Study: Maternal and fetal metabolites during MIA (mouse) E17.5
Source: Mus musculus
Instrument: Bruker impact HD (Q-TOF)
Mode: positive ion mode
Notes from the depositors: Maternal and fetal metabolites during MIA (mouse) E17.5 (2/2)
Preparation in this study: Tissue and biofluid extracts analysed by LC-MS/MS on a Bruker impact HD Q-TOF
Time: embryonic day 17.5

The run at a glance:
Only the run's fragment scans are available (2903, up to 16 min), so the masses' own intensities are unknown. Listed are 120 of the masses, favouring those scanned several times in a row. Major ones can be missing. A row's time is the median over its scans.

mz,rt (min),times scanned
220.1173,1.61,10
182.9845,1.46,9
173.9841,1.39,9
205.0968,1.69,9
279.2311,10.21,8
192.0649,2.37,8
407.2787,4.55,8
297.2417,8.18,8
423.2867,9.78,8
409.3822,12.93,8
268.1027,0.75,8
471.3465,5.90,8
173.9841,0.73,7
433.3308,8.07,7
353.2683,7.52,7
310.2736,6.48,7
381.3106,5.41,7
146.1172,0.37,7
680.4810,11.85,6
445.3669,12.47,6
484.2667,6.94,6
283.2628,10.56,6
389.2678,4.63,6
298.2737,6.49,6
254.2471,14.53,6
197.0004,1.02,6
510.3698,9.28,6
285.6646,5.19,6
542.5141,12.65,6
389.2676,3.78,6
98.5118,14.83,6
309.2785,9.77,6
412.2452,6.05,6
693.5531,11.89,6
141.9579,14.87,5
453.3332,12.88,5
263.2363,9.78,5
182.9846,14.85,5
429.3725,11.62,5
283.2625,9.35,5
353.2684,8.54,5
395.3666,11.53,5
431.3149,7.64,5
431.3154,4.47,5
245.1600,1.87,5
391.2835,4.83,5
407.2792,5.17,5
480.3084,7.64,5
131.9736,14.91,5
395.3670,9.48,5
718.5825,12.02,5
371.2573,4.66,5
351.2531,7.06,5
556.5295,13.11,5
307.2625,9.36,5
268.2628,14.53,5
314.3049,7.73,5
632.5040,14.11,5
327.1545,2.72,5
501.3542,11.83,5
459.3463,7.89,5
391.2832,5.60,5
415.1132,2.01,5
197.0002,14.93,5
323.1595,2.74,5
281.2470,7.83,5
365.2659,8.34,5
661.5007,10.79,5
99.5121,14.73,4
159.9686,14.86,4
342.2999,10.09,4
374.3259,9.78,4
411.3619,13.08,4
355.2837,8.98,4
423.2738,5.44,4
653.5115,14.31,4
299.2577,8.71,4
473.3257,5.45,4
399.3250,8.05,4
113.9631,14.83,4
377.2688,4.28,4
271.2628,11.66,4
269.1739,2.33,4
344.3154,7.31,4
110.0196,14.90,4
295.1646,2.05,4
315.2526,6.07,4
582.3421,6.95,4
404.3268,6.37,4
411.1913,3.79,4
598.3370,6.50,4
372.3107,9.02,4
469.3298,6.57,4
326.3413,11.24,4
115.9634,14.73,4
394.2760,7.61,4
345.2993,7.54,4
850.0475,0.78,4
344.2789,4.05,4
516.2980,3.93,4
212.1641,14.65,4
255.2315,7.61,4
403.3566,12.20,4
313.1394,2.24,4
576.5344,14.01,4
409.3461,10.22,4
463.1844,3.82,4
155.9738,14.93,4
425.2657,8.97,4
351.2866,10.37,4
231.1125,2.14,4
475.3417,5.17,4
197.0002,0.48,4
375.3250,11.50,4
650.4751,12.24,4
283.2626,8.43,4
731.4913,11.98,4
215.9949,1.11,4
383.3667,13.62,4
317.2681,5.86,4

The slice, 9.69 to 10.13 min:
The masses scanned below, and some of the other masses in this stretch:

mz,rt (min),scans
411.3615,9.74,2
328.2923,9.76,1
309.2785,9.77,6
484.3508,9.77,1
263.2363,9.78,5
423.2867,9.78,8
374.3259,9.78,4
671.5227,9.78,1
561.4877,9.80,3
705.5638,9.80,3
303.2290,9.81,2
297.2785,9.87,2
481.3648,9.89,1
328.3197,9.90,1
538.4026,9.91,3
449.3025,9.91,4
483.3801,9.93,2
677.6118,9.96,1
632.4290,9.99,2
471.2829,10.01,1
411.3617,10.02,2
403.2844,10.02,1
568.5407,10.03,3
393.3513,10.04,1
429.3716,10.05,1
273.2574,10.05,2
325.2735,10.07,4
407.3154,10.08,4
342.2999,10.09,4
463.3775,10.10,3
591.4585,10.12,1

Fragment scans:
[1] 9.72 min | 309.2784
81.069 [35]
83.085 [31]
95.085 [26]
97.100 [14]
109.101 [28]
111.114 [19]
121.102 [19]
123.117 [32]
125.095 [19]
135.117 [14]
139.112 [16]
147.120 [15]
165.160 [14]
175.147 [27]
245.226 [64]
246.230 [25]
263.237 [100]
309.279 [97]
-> C20H37O2+; most likely C20H36O2 as [M+H]+. No structure assigned. (p = 0.94).
Fragment ions: m/z 81.069 C6H9+; m/z 83.085 C6H11+; m/z 95.085 C7H11+; m/z 97.100 C7H13+; m/z 109.101 C8H13+; m/z 123.117 C9H15+; m/z 125.095 C8H13O+; m/z 135.117 C10H15+; m/z 139.112 C9H15O+; m/z 245.226 C18H29+; m/z 263.237 C18H31O+ loss of C2H6O; m/z 309.279 C20H37O2+ (precursor)

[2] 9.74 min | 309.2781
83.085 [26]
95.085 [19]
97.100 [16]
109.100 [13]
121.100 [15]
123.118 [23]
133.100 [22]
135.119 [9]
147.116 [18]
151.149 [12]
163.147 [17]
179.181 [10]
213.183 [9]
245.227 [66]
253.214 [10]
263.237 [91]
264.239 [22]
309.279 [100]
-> Composition C20H37O2+; not identified further. (p = 1.00). Class: Fatty Acyls.
Fragment ions: m/z 83.085 C6H11+; m/z 95.085 C7H11+; m/z 97.100 C7H13+; m/z 109.100 C8H13+; m/z 121.100 C9H13+; m/z 133.100 C10H13+; m/z 147.116 C11H15+; m/z 163.147 C12H19+; m/z 263.237 C18H31O+ loss of C2H6O; m/z 309.279 C20H37O2+ (precursor)

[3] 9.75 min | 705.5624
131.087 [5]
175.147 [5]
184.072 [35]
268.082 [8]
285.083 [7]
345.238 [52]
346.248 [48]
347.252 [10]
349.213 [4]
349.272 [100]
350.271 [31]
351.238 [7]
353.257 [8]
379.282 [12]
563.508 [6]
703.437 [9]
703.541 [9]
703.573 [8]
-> A weak lead: PE O-34:1, C39H78NO7P, [M+H]+. What was isolated is the M+1 isotope of that ion. (p = 0.66)

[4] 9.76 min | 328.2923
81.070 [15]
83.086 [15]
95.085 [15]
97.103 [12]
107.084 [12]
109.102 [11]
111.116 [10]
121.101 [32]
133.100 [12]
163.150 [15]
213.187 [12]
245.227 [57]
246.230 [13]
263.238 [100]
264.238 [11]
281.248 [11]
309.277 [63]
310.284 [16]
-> Low-mass fragments fit 121.101 C9H13+, 111.116 C8H15+, 95.085 C7H11+, 83.086 C6H11+, 81.070 C6H9+.

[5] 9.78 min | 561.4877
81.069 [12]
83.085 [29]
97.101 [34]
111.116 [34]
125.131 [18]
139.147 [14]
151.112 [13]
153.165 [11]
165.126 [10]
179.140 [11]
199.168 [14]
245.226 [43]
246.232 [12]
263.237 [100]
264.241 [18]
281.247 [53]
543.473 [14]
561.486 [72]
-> Composition C36H65O4+; not identified further. (p = 1.00). Class: Fatty Acyls.
Fragment ions: m/z 81.069 C6H9+; m/z 83.085 C6H11+; m/z 97.101 C7H13+; m/z 111.116 C8H15+; m/z 125.131 C9H17+; m/z 139.147 C10H19+; m/z 151.112 C10H15O+; m/z 199.168 C12H23O2+; m/z 245.226 C18H29+; m/z 263.237 C18H31O+; m/z 281.247 C18H33O2+; m/z 543.473 C36H63O3+ loss of H2O; m/z 561.486 C36H65O4+ (precursor)

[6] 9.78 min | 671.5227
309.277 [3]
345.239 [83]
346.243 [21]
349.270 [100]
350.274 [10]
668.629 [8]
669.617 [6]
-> Tentative composition C40H72NaO6+.
Fragment ions: m/z 349.270 C20H38NaO3+

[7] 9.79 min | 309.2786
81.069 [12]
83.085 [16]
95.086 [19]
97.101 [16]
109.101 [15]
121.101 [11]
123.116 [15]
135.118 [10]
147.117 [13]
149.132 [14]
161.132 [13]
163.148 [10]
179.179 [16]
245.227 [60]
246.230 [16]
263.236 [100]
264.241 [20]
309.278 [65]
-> C20H37O2+; most likely C20H36O2 as [M+H]+. No structure assigned. (p = 0.98).
Fragment ions: m/z 81.069 C6H9+; m/z 83.085 C6H11+; m/z 95.086 C7H11+; m/z 97.101 C7H13+; m/z 109.101 C8H13+; m/z 121.101 C9H13+; m/z 123.116 C9H15+; m/z 147.117 C11H15+; m/z 149.132 C11H17+; m/z 161.132 C12H17+; m/z 163.148 C12H19+; m/z 179.179 C13H23+; m/z 263.236 C18H31O+ loss of C2H6O; m/z 309.278 C20H37O2+ (precursor)

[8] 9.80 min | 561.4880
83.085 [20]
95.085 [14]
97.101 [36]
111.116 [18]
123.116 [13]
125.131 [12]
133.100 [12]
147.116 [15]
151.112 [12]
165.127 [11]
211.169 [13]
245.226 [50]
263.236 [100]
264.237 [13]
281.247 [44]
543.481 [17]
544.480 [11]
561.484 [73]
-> Composition C36H65O4+; not identified further. (p = 1.00).
Fragment ions: m/z 83.085 C6H11+; m/z 95.085 C7H11+; m/z 97.101 C7H13+; m/z 111.116 C8H15+; m/z 123.116 C9H15+; m/z 125.131 C9H17+; m/z 133.100 C10H13+; m/z 147.116 C11H15+; m/z 151.112 C10H15O+; m/z 165.127 C11H17O+; m/z 211.169 C13H23O2+; m/z 245.226 C18H29+; m/z 263.236 C18H31O+; m/z 281.247 C18H33O2+; m/z 561.484 C36H65O4+ (precursor)

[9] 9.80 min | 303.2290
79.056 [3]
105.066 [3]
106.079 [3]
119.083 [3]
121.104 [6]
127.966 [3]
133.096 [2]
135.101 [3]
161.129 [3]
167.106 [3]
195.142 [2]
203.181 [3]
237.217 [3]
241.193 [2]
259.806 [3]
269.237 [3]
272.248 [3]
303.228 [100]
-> Tentative composition C18H32NaO2+.

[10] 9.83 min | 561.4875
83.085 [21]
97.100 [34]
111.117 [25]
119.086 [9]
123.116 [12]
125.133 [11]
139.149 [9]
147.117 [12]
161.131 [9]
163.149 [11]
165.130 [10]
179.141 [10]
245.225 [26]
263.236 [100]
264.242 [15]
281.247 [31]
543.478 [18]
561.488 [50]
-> Composition C36H65O4+; not identified further. (p = 1.00). Class: Fatty Acyls.
Fragment ions: m/z 83.085 C6H11+; m/z 97.100 C7H13+; m/z 111.117 C8H15+; m/z 119.086 C9H11+; m/z 123.116 C9H15+; m/z 147.117 C11H15+; m/z 179.141 C12H19O+; m/z 245.225 C18H29+; m/z 263.236 C18H31O+; m/z 281.247 C18H33O2+; m/z 561.488 C36H65O4+ (precursor)

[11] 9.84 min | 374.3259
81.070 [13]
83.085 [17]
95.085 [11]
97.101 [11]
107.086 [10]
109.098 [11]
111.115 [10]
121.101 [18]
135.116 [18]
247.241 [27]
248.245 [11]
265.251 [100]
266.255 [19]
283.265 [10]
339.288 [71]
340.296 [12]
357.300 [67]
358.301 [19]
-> [M+NH4]+ of MG 18:1, C21H40O4. (p = 0.92).
Fragment ions: m/z 81.070 C6H9+; m/z 83.085 C6H11+; m/z 95.085 C7H11+; m/z 97.101 C7H13+; m/z 107.086 C8H11+; m/z 111.115 C8H15+; m/z 121.101 C9H13+; m/z 135.116 C10H15+; m/z 247.241 C18H31+; m/z 265.251 C18H33O+; m/z 339.288 C21H39O3+ loss of H2O + NH3; m/z 357.300 C21H41O4+ loss of NH3

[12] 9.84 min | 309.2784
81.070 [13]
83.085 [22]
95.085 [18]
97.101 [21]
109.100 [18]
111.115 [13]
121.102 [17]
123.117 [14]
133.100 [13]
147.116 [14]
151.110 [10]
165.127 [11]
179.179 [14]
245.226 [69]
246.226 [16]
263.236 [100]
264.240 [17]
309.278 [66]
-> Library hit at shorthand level: FA 18:2 ethyl ester | C20H36O2 | [M+H]+.
Fragment ions: m/z 81.070 C6H9+; m/z 83.085 C6H11+; m/z 95.085 C7H11+; m/z 97.101 C7H13+; m/z 109.100 C8H13+; m/z 121.102 C9H13+; m/z 123.117 C9H15+; m/z 133.100 C10H13+; m/z 147.116 C11H15+; m/z 165.127 C11H17O+; m/z 179.179 C13H23+; m/z 245.226 C18H29+; m/z 263.236 C18H31O+ loss of C2H6O; m/z 309.278 C20H37O2+ (precursor)

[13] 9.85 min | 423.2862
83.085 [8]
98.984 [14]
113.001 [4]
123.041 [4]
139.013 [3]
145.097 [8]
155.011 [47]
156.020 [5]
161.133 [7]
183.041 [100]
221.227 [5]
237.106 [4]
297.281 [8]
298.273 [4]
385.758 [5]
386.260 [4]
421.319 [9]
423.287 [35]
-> Tentative composition C21H44O6P+. This scan alone may not settle the call. (p = 0.81).
Possible structures for C21H43O6P [M+H]+ (probability): CCCCCCCCCCCCCCCC1OCC(COP(=O)(OC)OC)O1: 0.15; none of these: 0.85
Fragment ions: m/z 83.085 C6H11+; m/z 98.984 H4O4P+; m/z 155.011 C3H8O5P+; m/z 183.041 C5H12O5P+; m/z 423.287 C21H44O6P+ (precursor)

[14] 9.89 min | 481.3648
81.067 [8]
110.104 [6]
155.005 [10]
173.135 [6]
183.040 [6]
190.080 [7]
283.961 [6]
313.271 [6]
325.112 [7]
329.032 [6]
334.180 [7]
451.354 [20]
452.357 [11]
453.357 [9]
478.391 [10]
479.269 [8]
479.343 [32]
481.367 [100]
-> Precursor loses CH2O to 451.354.

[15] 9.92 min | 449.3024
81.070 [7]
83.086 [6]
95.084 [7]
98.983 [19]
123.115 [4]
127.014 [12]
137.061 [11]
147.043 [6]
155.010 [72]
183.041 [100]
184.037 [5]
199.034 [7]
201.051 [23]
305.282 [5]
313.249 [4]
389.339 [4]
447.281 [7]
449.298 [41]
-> Tentative composition C23H46O6P+. (p = 0.58).
Possible structures for C23H45O6P [M+H]+ (probability): CCCCCC=CCC=CCCCCCCCCOCC(O)COP(=O)(O)OCC (in silico): 0.10; CCCCCCCCC=CCCCCCCCC1OCC(COP(=O)(OC)OC)O1: 0.05; none of these: 0.85
Fragment ions: m/z 81.070 C6H9+; m/z 95.084 C7H11+; m/z 98.983 H4O4P+; m/z 147.043 C9H7O2+; m/z 155.010 C3H8O5P+; m/z 183.041 C5H12O5P+; m/z 201.051 C5H14O6P+; m/z 305.282 C21H37O+; m/z 449.298 C23H46O6P+ (precursor)

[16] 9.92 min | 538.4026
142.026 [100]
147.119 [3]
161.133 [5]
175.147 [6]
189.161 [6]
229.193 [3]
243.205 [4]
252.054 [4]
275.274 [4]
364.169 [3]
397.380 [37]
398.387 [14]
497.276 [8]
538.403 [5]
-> [M+H]+ of C31H56NO4P; best candidate, uncertain: CCC(CCC(C)C1CCC2C3CC=C4CC(OP(=O)(O)OCCN)CCC4(C)C3CCC12C)C(C)C. This scan alone may not settle the call. (p = 0.60).
Possible structures for C31H56NO4P [M+H]+ (probability): CCC(CCC(C)C1CCC2C3CC=C4CC(OP(=O)(O)OCCN)CCC4(C)C3CCC12C)C(C)C: 0.60; none of these: 0.40
Fragment ions: m/z 142.026 C2H9NO4P+; m/z 175.147 C13H19+; m/z 397.380 C29H49+; m/z 538.403 C31H57NO4P+ (precursor)

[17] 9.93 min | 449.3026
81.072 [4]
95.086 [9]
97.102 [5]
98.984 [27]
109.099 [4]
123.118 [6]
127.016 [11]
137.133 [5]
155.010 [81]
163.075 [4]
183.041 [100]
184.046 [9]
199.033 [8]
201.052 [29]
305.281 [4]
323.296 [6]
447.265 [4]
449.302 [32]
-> Tentative composition C23H46O6P+. (p = 0.58).
Possible structures for C23H45O6P [M+H]+ (probability): CCCCCC=CCC=CCCCCCCCCOCC(O)COP(=O)(O)OCC (in silico): 0.10; CCCCCCCCC=CCCCCCCCC1OCC(COP(=O)(OC)OC)O1: 0.05; none of these: 0.85
Fragment ions: m/z 98.984 H4O4P+; m/z 127.016 C2H8O4P+; m/z 137.133 C10H17+; m/z 155.010 C3H8O5P+; m/z 163.075 C10H11O2+; m/z 183.041 C5H12O5P+; m/z 201.052 C5H14O6P+; m/z 449.302 C23H46O6P+ (precursor)

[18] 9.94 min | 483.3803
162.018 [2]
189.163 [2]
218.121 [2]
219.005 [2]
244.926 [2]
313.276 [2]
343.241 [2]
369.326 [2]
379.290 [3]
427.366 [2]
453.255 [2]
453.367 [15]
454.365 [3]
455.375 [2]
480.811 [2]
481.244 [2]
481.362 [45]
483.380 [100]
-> Tentative composition C30H52NaO3+.

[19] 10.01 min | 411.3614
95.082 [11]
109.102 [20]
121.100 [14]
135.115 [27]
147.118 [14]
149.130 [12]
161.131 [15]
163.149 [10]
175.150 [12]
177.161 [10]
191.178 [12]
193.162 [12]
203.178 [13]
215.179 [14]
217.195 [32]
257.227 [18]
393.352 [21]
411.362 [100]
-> Composition C29H47O+; not identified further.

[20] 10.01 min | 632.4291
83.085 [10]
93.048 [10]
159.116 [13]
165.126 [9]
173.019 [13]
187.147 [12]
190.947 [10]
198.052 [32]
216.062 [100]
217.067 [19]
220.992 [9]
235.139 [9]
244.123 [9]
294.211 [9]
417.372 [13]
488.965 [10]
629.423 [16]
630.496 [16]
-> Low-mass fragments fit 159.116 C12H15+, 83.085 C6H11+. Candidate ion formulas, none certain: C32H62N3O7S+, score 0.23.

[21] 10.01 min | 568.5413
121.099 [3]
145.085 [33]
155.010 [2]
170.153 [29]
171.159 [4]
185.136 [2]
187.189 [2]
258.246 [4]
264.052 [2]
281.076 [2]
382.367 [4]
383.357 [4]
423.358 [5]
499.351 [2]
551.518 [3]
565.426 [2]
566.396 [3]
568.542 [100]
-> Candidate ion formulas, none certain: C34H70N3O3+, score 0.56. The first would be C34H69N3O3 as [M+H]+. Assuming C34H70N3O3+: assigned ions: 382.367 C24H48NO2+, 170.153 C10H20NO+, 145.085 C7H13O3+.

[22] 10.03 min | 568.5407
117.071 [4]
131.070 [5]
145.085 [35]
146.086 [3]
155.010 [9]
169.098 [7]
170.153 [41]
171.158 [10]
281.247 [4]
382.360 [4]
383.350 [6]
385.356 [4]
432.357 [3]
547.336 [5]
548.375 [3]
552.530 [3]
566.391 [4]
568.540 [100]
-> Low-mass fragments fit 145.085 C7H13O3+.

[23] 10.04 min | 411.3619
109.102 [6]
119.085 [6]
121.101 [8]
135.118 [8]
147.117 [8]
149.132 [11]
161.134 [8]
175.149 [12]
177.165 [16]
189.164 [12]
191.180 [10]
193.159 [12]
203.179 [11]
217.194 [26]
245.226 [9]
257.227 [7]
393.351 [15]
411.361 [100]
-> Composition C29H47O+; not identified further. (p = 0.98).
Possible structures for C29H46O [M+H]+ (probability): CC1CCC2(C)CCC3(C)C(=CCC4C5(C)CCC(=O)C(C)C5CCC43C)C2C1C: 0.10; none of these: 0.90
Fragment ions: m/z 109.102 C8H13+; m/z 119.085 C9H11+; m/z 121.101 C9H13+; m/z 147.117 C11H15+; m/z 149.132 C11H17+; m/z 191.180 C14H23+; m/z 193.159 C13H21O+; m/z 203.179 C15H23+; m/z 217.194 C16H25+; m/z 245.226 C18H29+; m/z 393.351 C29H45+ loss of H2O; m/z 411.361 C29H47O+ (precursor)

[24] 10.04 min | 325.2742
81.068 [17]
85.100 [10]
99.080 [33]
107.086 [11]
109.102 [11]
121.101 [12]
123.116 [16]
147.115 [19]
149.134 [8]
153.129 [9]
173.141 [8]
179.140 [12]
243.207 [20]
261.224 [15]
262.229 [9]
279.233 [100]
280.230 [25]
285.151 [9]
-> Composition C20H37O3+; not identified further. This scan alone may not settle the call.

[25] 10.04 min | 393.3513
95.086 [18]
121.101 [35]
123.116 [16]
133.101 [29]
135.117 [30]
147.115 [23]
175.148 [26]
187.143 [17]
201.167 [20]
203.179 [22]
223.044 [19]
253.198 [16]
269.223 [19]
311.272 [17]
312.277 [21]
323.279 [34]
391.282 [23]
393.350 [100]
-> Tentative composition C29H45+.

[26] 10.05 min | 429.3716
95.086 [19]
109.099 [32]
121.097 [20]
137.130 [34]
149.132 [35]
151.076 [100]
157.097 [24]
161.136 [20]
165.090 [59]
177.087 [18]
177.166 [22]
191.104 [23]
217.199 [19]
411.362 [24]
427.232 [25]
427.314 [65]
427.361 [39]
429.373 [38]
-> Composition C29H49O2+; not identified further.

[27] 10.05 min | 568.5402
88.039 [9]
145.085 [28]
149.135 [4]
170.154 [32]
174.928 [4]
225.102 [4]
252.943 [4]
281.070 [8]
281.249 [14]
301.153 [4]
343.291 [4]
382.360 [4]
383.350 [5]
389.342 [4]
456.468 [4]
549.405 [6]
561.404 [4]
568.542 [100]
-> Low-mass fragments fit 170.154 C10H20NO+, 88.039 C3H6NO2+.

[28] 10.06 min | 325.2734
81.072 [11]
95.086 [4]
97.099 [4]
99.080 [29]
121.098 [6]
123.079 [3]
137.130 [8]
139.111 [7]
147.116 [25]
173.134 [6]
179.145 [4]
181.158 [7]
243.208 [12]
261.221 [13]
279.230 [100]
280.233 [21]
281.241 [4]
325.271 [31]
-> Composition C20H37O3+; not identified further. This scan alone may not settle the call. (p = 0.97).
Fragment ions: m/z 99.080 C6H11O+; m/z 139.111 C9H15O+; m/z 147.116 C11H15+; m/z 181.158 C12H21O+; m/z 261.221 C18H29O+; m/z 279.230 C18H31O2+ loss of C2H6O; m/z 325.271 C20H37O3+ (precursor)

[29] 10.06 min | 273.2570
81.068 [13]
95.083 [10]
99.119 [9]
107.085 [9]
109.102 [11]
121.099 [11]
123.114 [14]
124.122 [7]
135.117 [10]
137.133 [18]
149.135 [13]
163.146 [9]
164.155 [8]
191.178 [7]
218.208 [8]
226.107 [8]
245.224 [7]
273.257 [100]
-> Composition C20H33+; not identified further.

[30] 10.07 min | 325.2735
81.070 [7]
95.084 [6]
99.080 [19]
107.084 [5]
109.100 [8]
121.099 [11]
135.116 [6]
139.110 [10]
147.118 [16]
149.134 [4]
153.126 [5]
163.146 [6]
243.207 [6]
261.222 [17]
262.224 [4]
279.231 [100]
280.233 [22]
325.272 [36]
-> Composition C20H37O3+; not identified further. This scan alone may not settle the call. (p = 0.97).
Fragment ions: m/z 81.070 C6H9+; m/z 99.080 C6H11O+; m/z 109.100 C8H13+; m/z 135.116 C10H15+; m/z 153.126 C10H17O+; m/z 279.231 C18H31O2+ loss of C2H6O; m/z 325.272 C20H37O3+ (precursor)

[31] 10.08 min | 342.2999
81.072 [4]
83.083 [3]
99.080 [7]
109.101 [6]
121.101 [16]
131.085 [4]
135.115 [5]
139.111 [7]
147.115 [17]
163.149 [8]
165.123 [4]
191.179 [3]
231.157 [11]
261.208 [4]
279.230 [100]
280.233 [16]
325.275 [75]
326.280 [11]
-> A weak lead: FA 18:2;O ethyl ester, C20H36O3, [M+NH4]+. (p = 0.58).
Fragment ions: m/z 99.080 C6H11O+; m/z 109.101 C8H13+; m/z 121.101 C9H13+; m/z 131.085 C10H11+; m/z 135.115 C10H15+; m/z 139.111 C9H15O+; m/z 147.115 C11H15+; m/z 279.230 C18H31O2+

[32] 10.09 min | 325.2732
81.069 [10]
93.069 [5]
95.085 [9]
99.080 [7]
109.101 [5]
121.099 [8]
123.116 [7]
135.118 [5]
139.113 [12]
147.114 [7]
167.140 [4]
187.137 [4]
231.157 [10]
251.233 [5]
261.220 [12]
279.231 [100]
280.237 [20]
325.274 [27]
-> Appears at about the same time as scan 31, and the two masses fit one molecule, C20H36O3, as [M+NH4]+ there and [M+H]+ here. So this ion is probably C20H37O3+.
Fragment ions: m/z 81.069 C6H9+; m/z 93.069 C7H9+; m/z 95.085 C7H11+; m/z 99.080 C6H11O+; m/z 109.101 C8H13+; m/z 123.116 C9H15+; m/z 261.220 C18H29O+; m/z 279.231 C18H31O2+ loss of C2H6O; m/z 325.274 C20H37O3+ (precursor)

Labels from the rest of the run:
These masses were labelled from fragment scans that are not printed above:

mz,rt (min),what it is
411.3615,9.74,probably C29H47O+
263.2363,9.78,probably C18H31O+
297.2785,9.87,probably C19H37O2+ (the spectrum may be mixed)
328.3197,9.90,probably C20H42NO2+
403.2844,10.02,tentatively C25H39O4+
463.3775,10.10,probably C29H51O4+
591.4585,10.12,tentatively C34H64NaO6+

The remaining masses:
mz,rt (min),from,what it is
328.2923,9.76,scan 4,not assigned
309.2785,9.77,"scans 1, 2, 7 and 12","putatively FA 18:2 ethyl ester, C20H36O2 [M+H]+"
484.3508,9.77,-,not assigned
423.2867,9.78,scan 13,tentatively C21H44O6P+
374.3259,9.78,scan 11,"MG 18:1, C21H40O4 [M+NH4]+"
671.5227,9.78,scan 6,tentatively C40H72NaO6+
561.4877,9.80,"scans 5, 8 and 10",C36H65O4+
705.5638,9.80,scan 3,perhaps an isotope peak of C39H79NO7P+
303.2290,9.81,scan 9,tentatively C18H32NaO2+
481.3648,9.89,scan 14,not assigned
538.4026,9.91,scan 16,"tentatively CCC(CCC(C)C1CCC2C3CC=C4CC(OP(=O)(O)OCCN)CCC4(C)C3CCC12C)C(C)C, C31H56NO4P [M+H]+"
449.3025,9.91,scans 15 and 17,tentatively C23H46O6P+
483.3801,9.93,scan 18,tentatively C30H52NaO3+
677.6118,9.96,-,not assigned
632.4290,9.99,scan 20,not assigned
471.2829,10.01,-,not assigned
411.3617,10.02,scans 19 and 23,probably C29H47O+
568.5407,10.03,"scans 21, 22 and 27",not assigned
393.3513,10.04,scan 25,tentatively C29H45+
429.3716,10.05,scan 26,probably C29H49O2+
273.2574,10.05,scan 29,probably C20H33+
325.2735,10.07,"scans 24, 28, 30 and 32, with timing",probably [M+H]+ of the molecule that gives 342.2999 (tentatively FA 18:2;O ethyl ester)
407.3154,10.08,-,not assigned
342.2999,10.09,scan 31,"tentatively FA 18:2;O ethyl ester, C20H36O3 [M+NH4]+"

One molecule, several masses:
- At 10.09 min, 2 masses probably come from one molecule, tentatively FA 18:2;O ethyl ester (C20H36O3): 342.2999 [M+NH4]+ and 325.2735 [M+H]+.